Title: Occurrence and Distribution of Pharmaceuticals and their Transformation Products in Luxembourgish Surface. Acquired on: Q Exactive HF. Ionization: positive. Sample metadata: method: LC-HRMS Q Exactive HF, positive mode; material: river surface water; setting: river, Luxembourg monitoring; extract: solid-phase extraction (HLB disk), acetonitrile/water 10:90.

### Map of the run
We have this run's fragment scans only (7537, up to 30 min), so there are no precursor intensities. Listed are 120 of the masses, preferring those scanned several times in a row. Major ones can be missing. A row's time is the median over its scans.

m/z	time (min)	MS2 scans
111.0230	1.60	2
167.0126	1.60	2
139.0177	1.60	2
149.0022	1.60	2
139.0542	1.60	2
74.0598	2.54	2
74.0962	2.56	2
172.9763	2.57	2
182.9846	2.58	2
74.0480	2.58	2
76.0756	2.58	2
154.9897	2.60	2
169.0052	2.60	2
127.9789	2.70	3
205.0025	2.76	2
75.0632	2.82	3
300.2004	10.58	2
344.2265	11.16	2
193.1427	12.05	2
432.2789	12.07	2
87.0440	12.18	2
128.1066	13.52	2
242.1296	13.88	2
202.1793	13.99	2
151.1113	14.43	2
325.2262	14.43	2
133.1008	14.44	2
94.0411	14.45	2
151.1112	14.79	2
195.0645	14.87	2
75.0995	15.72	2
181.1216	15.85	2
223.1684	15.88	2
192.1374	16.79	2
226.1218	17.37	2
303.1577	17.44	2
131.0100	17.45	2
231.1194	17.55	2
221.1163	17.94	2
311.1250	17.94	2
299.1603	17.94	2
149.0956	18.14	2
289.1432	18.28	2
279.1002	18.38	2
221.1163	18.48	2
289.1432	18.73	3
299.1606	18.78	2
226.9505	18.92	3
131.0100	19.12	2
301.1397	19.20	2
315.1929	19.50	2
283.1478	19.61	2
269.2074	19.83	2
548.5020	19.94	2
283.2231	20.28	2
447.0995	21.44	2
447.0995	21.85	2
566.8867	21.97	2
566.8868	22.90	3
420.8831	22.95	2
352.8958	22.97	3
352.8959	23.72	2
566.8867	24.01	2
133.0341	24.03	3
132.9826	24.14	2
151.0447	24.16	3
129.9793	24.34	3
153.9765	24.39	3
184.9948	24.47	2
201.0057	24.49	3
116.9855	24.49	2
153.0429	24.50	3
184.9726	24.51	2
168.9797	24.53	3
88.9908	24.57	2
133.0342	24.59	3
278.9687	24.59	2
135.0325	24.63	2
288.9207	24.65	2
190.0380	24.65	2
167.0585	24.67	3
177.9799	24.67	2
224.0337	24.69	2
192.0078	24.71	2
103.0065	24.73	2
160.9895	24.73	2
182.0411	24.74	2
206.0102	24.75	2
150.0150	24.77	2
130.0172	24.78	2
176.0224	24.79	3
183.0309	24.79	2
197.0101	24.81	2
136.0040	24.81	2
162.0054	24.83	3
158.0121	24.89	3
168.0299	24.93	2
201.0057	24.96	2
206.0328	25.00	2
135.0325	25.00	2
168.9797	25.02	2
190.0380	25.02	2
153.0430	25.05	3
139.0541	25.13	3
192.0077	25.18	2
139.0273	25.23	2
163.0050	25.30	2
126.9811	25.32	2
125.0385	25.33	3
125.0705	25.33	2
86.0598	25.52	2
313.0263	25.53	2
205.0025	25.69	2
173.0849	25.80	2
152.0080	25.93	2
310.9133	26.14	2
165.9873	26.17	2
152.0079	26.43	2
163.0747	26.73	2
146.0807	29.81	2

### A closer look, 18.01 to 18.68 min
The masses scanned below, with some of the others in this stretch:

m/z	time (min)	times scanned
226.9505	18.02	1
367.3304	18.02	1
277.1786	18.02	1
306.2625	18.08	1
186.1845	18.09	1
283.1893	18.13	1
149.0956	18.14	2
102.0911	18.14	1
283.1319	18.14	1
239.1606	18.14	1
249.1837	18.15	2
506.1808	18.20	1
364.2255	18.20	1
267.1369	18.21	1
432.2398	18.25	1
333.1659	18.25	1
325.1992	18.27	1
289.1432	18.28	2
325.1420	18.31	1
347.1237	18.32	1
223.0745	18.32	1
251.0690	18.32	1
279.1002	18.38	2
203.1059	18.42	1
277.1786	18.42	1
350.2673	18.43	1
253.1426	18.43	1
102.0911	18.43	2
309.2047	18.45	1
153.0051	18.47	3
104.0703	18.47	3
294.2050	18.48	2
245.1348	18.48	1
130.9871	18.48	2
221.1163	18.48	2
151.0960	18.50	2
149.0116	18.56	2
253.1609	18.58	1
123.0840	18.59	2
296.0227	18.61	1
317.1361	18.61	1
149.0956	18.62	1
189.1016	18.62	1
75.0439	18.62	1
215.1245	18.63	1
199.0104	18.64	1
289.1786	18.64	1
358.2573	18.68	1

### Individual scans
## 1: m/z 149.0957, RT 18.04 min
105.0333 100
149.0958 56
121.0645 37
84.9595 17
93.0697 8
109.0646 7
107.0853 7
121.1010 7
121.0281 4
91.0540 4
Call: Ion formula C10H13O+; adduct and structure open. Confidence 1.00.
Peaks: 91.0540 C7H7+ loss of C3H6O; 93.0697 C7H9+ loss of C3H4O; 105.0333 C7H5O+ loss of C3H8; 107.0853 C8H11+ loss of C2H2O; 109.0646 C7H9O+ loss of C3H4; 121.0645 C8H9O+ loss of C2H4; 121.1010 C9H13+ loss of CO; 149.0958 C10H13O+ precursor

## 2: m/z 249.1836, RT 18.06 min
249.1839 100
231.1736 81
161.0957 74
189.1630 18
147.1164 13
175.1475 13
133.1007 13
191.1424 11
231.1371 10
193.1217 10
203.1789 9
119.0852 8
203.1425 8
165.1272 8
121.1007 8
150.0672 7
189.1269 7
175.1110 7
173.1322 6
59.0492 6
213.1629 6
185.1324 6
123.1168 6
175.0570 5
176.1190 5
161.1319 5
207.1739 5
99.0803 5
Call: Likely formula C16H24O2 ([M+H]+, ion C16H25O2+). Confidence 0.78.
Peaks: 59.0492 C3H7O+; 99.0803 C6H11O+; 119.0852 C9H11+; 121.1007 C9H13+; 123.1168 C9H15+; 133.1007 C10H13+; 147.1164 C11H15+; 161.0957 C11H13O+ loss of C5H12O; 161.1319 C12H17+ loss of C4H8O2; 165.1272 C11H17O+ loss of C5H8O; 173.1322 C13H17+ loss of C3H8O2; 175.1110 C12H15O+ loss of C4H10O; 175.1475 C13H19+ loss of C3H6O2; 185.1324 C14H17+; 189.1269 C13H17O+ loss of C3H8O; 189.1630 C14H21+ loss of C2H4O2; 191.1424 C13H19O+ loss of C3H6O; 193.1217 C12H17O2+ loss of C4H8; 203.1425 C14H19O+ loss of C2H6O; 203.1789 C15H23+ loss of CH2O2; 207.1739 C14H23O+ loss of C2H2O; 213.1629 C16H21+ loss of 2 H2O; 231.1736 C16H23O+ loss of H2O; 249.1839 C16H25O2+ precursor

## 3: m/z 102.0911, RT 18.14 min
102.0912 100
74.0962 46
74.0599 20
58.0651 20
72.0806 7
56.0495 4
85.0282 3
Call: Ion formula C5H12NO+; adduct and structure open. Confidence 1.00.
Peaks: 56.0495 C3H6N+ loss of C2H6O; 58.0651 C3H8N+ loss of C2H4O; 72.0806 C4H10N+ loss of CH2O; 74.0599 C3H8NO+ loss of C2H4; 74.0962 C4H12N+ loss of CO; 102.0912 C5H12NO+ precursor

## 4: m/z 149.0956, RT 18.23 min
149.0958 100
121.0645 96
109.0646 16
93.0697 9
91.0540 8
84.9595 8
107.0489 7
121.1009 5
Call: Ion formula C10H13O+; adduct and structure open. Confidence 1.00.
Peaks: 91.0540 C7H7+ loss of C3H6O; 93.0697 C7H9+ loss of C3H4O; 107.0489 C7H7O+ loss of C3H6; 109.0646 C7H9O+ loss of C3H4; 121.0645 C8H9O+ loss of C2H4; 121.1009 C9H13+ loss of CO; 149.0958 C10H13O+ precursor

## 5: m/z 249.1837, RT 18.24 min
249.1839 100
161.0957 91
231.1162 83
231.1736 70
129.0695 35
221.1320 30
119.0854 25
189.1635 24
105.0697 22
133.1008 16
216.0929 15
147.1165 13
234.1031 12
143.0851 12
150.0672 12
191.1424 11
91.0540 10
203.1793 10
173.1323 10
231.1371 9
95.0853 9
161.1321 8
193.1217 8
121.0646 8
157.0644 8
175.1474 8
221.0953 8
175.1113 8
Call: Ion formula C16H25O2+; adduct and structure open. Confidence 0.94.
Peaks: 91.0540 C7H7+; 95.0853 C7H11+; 105.0697 C8H9+; 119.0854 C9H11+; 121.0646 C8H9O+; 129.0695 C10H9+; 133.1008 C10H13+; 147.1165 C11H15+; 150.0672 C9H10O2+•; 161.0957 C11H13O+ loss of C5H12O; 161.1321 C12H17+ loss of C4H8O2; 173.1323 C13H17+ loss of C3H8O2; 175.1113 C12H15O+ loss of C4H10O; 175.1474 C13H19+ loss of C3H6O2; 189.1635 C14H21+ loss of C2H4O2; 191.1424 C13H19O+ loss of C3H6O; 193.1217 C12H17O2+ loss of C4H8; 203.1793 C15H23+ loss of CH2O2; 231.1736 C16H23O+ loss of H2O; 249.1839 C16H25O2+ precursor

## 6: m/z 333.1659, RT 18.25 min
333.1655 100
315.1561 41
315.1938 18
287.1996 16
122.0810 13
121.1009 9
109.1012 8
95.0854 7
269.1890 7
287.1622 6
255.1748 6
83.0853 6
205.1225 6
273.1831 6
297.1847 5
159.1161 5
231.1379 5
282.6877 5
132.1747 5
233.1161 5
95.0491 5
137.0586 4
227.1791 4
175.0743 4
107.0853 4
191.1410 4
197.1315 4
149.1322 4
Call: Ion formula probably C17H26NaO5+. Confidence 0.72.
Peaks: 83.0853 C6H11+; 95.0491 C6H7O+; 95.0854 C7H11+; 107.0853 C8H11+; 109.1012 C8H13+; 121.1009 C9H13+; 137.0586 C8H9O2+; 149.1322 C11H17+; 159.1161 C12H15+; 175.0743 C11H11O2+; 191.1410 C11H20NaO+; 197.1315 C15H17+; 205.1225 C13H17O2+; 231.1379 C15H19O2+; 233.1161 C14H17O3+; 287.1622 C16H24NaO3+ loss of CH2O2; 315.1561 C17H24NaO4+ loss of H2O; 333.1655 C17H26NaO5+ precursor

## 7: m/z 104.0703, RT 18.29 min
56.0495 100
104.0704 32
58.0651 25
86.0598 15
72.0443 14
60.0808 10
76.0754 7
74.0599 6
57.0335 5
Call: Ion formula C4H10NO2+; adduct and structure open. Confidence 1.00.
Peaks: 56.0495 C3H6N+ loss of CH4O2; 57.0335 C3H5O+ loss of CH5NO; 58.0651 C3H8N+ loss of CH2O2; 60.0808 C3H10N+ loss of CO2; 72.0443 C3H6NO+ loss of CH4O; 74.0599 C3H8NO+ loss of CH2O; 76.0754 C3H10NO+ loss of CO; 86.0598 C4H8NO+ loss of H2O; 104.0704 C4H10NO2+ precursor

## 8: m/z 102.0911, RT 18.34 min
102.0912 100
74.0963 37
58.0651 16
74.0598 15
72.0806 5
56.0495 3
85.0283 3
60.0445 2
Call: Ion formula C5H12NO+; adduct and structure open. Confidence 1.00.
Peaks: 56.0495 C3H6N+ loss of C2H6O; 58.0651 C3H8N+ loss of C2H4O; 60.0445 C2H6NO+ loss of C3H6; 72.0806 C4H10N+ loss of CH2O; 74.0598 C3H8NO+ loss of C2H4; 74.0963 C4H12N+ loss of CO; 102.0912 C5H12NO+ precursor

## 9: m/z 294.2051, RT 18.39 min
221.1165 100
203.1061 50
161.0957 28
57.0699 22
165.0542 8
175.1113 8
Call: Ion formula C17H28NO3+; adduct and structure open. Confidence 1.00.
Peaks: 57.0699 C4H9+; 161.0957 C11H13O+; 165.0542 C9H9O3+; 175.1113 C12H15O+; 221.1165 C13H17O3+ loss of C4H11N

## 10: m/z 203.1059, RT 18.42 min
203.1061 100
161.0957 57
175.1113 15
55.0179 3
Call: Ion formula C13H15O2+; adduct and structure open. Confidence 1.00.
Peaks: 55.0179 C3H3O+; 161.0957 C11H13O+ loss of C2H2O; 175.1113 C12H15O+ loss of CO; 203.1061 C13H15O2+ precursor

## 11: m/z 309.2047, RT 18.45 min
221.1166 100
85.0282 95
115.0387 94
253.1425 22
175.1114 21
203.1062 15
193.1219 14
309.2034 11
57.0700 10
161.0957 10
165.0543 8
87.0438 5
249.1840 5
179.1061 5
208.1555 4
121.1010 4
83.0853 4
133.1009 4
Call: Ion formula C18H29O4+; adduct and structure open. Confidence 0.97.
Peaks: 57.0700 C4H9+; 83.0853 C6H11+; 85.0282 C4H5O2+; 87.0438 C4H7O2+; 115.0387 C5H7O3+; 121.1010 C9H13+; 133.1009 C10H13+; 161.0957 C11H13O+; 165.0543 C9H9O3+; 175.1114 C12H15O+; 179.1061 C11H15O2+; 193.1219 C12H17O2+; 221.1166 C13H17O3+ loss of C5H12O; 249.1840 C16H25O2+ loss of C2H4O2; 253.1425 C14H21O4+ loss of C4H8; 309.2034 C18H29O4+ precursor

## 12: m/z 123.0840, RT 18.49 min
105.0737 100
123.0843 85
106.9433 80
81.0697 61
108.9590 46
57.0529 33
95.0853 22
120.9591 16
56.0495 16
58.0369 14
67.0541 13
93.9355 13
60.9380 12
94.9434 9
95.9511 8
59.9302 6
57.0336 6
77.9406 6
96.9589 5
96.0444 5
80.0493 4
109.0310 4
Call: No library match. No formula scored well. Precursor loses H2O to 105.0737.

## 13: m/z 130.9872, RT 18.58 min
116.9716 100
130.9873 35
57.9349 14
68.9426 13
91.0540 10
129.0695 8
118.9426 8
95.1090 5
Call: Likely inorganic or metal-containing ion. Confidence 0.80.

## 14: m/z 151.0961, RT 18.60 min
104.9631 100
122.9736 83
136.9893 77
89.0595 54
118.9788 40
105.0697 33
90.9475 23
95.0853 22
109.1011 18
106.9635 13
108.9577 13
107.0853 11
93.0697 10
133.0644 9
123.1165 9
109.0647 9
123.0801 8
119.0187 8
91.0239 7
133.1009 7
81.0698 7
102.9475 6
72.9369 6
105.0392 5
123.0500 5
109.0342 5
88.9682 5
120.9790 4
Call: Likely formula C6H14O4 ([M+H]+, ion C6H15O4+). Much of the strong signal is not assigned to this ion.

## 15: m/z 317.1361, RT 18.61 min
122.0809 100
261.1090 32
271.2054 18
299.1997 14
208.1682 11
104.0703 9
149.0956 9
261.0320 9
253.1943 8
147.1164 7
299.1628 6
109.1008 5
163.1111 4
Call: Ion formula probably C16H22NaO5+. This spectrum alone may not be enough to confirm it.

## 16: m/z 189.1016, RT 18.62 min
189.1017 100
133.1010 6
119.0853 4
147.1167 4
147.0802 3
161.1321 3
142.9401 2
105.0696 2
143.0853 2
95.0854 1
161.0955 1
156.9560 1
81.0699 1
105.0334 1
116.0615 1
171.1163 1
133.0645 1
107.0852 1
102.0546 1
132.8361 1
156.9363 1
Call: Ion formula probably C11H13N2O+. Confidence 0.79.
Candidates for C11H12N2O [M+H]+, with the chance of each: Antipyrine, Cc1cc(=O)n(-c2ccccc2)n1C 0.20; other 0.80
Peaks: 81.0699 C6H9+; 95.0854 C7H11+ loss of C4H2N2O; 105.0334 C7H5O+ loss of C4H8N2; 105.0696 C8H9+ loss of C3H4N2O; 107.0852 C8H11+ loss of C3H2N2O; 116.0615 C9H8+•; 119.0853 C9H11+ loss of C2H2N2O; 133.0645 C9H9O+ loss of C2H4N2; 133.1010 C10H13+ loss of CN2O; 147.0802 C10H11O+ loss of CH2N2; 189.1017 C11H13N2O+ precursor

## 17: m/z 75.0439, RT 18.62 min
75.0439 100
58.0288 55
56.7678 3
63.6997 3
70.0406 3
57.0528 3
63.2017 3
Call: Likely formula C3H6O2 ([M+H]+, ion C3H7O2+).

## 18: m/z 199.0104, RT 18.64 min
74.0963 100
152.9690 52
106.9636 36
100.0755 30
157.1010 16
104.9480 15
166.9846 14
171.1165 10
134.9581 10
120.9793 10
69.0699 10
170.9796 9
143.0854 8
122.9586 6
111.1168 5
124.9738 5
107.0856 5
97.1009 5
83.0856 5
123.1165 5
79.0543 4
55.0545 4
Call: Probably not a sample metabolite as such: nickel adduct ion, NiC4H13O5+. Confidence 0.73.

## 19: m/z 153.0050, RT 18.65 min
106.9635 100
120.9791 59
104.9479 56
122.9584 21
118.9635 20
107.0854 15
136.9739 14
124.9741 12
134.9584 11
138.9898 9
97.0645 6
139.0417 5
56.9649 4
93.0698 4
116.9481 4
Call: Likely inorganic or metal-containing ion. Confidence 0.80.

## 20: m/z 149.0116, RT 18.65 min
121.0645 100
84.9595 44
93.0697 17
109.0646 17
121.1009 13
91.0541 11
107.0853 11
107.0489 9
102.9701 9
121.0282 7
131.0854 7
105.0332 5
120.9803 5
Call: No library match. No formula scored well.

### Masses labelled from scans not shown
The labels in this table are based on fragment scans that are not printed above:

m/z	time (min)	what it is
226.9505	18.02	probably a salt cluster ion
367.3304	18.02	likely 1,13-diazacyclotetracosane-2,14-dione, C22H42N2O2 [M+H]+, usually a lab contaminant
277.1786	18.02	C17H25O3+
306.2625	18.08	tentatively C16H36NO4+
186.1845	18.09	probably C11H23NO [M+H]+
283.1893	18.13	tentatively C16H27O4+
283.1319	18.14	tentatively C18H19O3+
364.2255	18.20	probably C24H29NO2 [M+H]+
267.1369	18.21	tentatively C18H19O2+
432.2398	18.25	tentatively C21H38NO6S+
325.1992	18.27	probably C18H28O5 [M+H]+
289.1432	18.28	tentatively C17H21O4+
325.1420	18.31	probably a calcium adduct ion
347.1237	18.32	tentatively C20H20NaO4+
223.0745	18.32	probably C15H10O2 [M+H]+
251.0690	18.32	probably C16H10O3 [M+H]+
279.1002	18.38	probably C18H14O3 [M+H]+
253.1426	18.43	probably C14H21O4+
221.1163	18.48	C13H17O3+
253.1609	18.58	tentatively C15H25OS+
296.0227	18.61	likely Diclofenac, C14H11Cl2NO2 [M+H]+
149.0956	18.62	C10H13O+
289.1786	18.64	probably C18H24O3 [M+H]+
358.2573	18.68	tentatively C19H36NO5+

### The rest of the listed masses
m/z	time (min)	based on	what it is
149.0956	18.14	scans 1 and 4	C10H13O+
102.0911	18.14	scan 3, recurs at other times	C5H12NO+ (perhaps background, or a peak's tail)
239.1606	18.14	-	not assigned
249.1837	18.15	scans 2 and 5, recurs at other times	probably C16H24O2 [M+H]+ (perhaps background, or a peak's tail)
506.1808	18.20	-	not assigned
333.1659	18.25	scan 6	tentatively C17H26NaO5+
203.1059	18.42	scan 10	C13H15O2+
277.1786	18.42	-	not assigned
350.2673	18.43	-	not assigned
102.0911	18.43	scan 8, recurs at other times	C5H12NO+ (perhaps background, or a peak's tail)
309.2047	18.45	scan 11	C18H29O4+
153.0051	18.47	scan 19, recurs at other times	probably an inorganic or metal-containing ion (perhaps background, or a peak's tail)
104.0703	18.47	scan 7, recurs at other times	C4H10NO2+ (perhaps background, or a peak's tail)
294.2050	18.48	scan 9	C17H28NO3+
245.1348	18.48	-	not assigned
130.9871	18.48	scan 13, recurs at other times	probably an inorganic or metal-containing ion (perhaps background, or a peak's tail)
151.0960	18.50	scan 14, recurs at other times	probably C6H14O4 [M+H]+ (the spectrum may be mixed) (perhaps background, or a peak's tail)
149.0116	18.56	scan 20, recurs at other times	not assigned (perhaps background, or a peak's tail)
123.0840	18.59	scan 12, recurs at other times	not assigned (perhaps background, or a peak's tail)
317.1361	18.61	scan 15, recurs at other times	tentatively C16H22NaO5+ (perhaps background, or a peak's tail)
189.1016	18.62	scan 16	tentatively C11H13N2O+
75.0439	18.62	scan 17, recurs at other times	probably C3H6O2 [M+H]+ (perhaps background, or a peak's tail)
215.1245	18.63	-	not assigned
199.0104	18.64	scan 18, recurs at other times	probably a nickel adduct ion (perhaps background, or a peak's tail)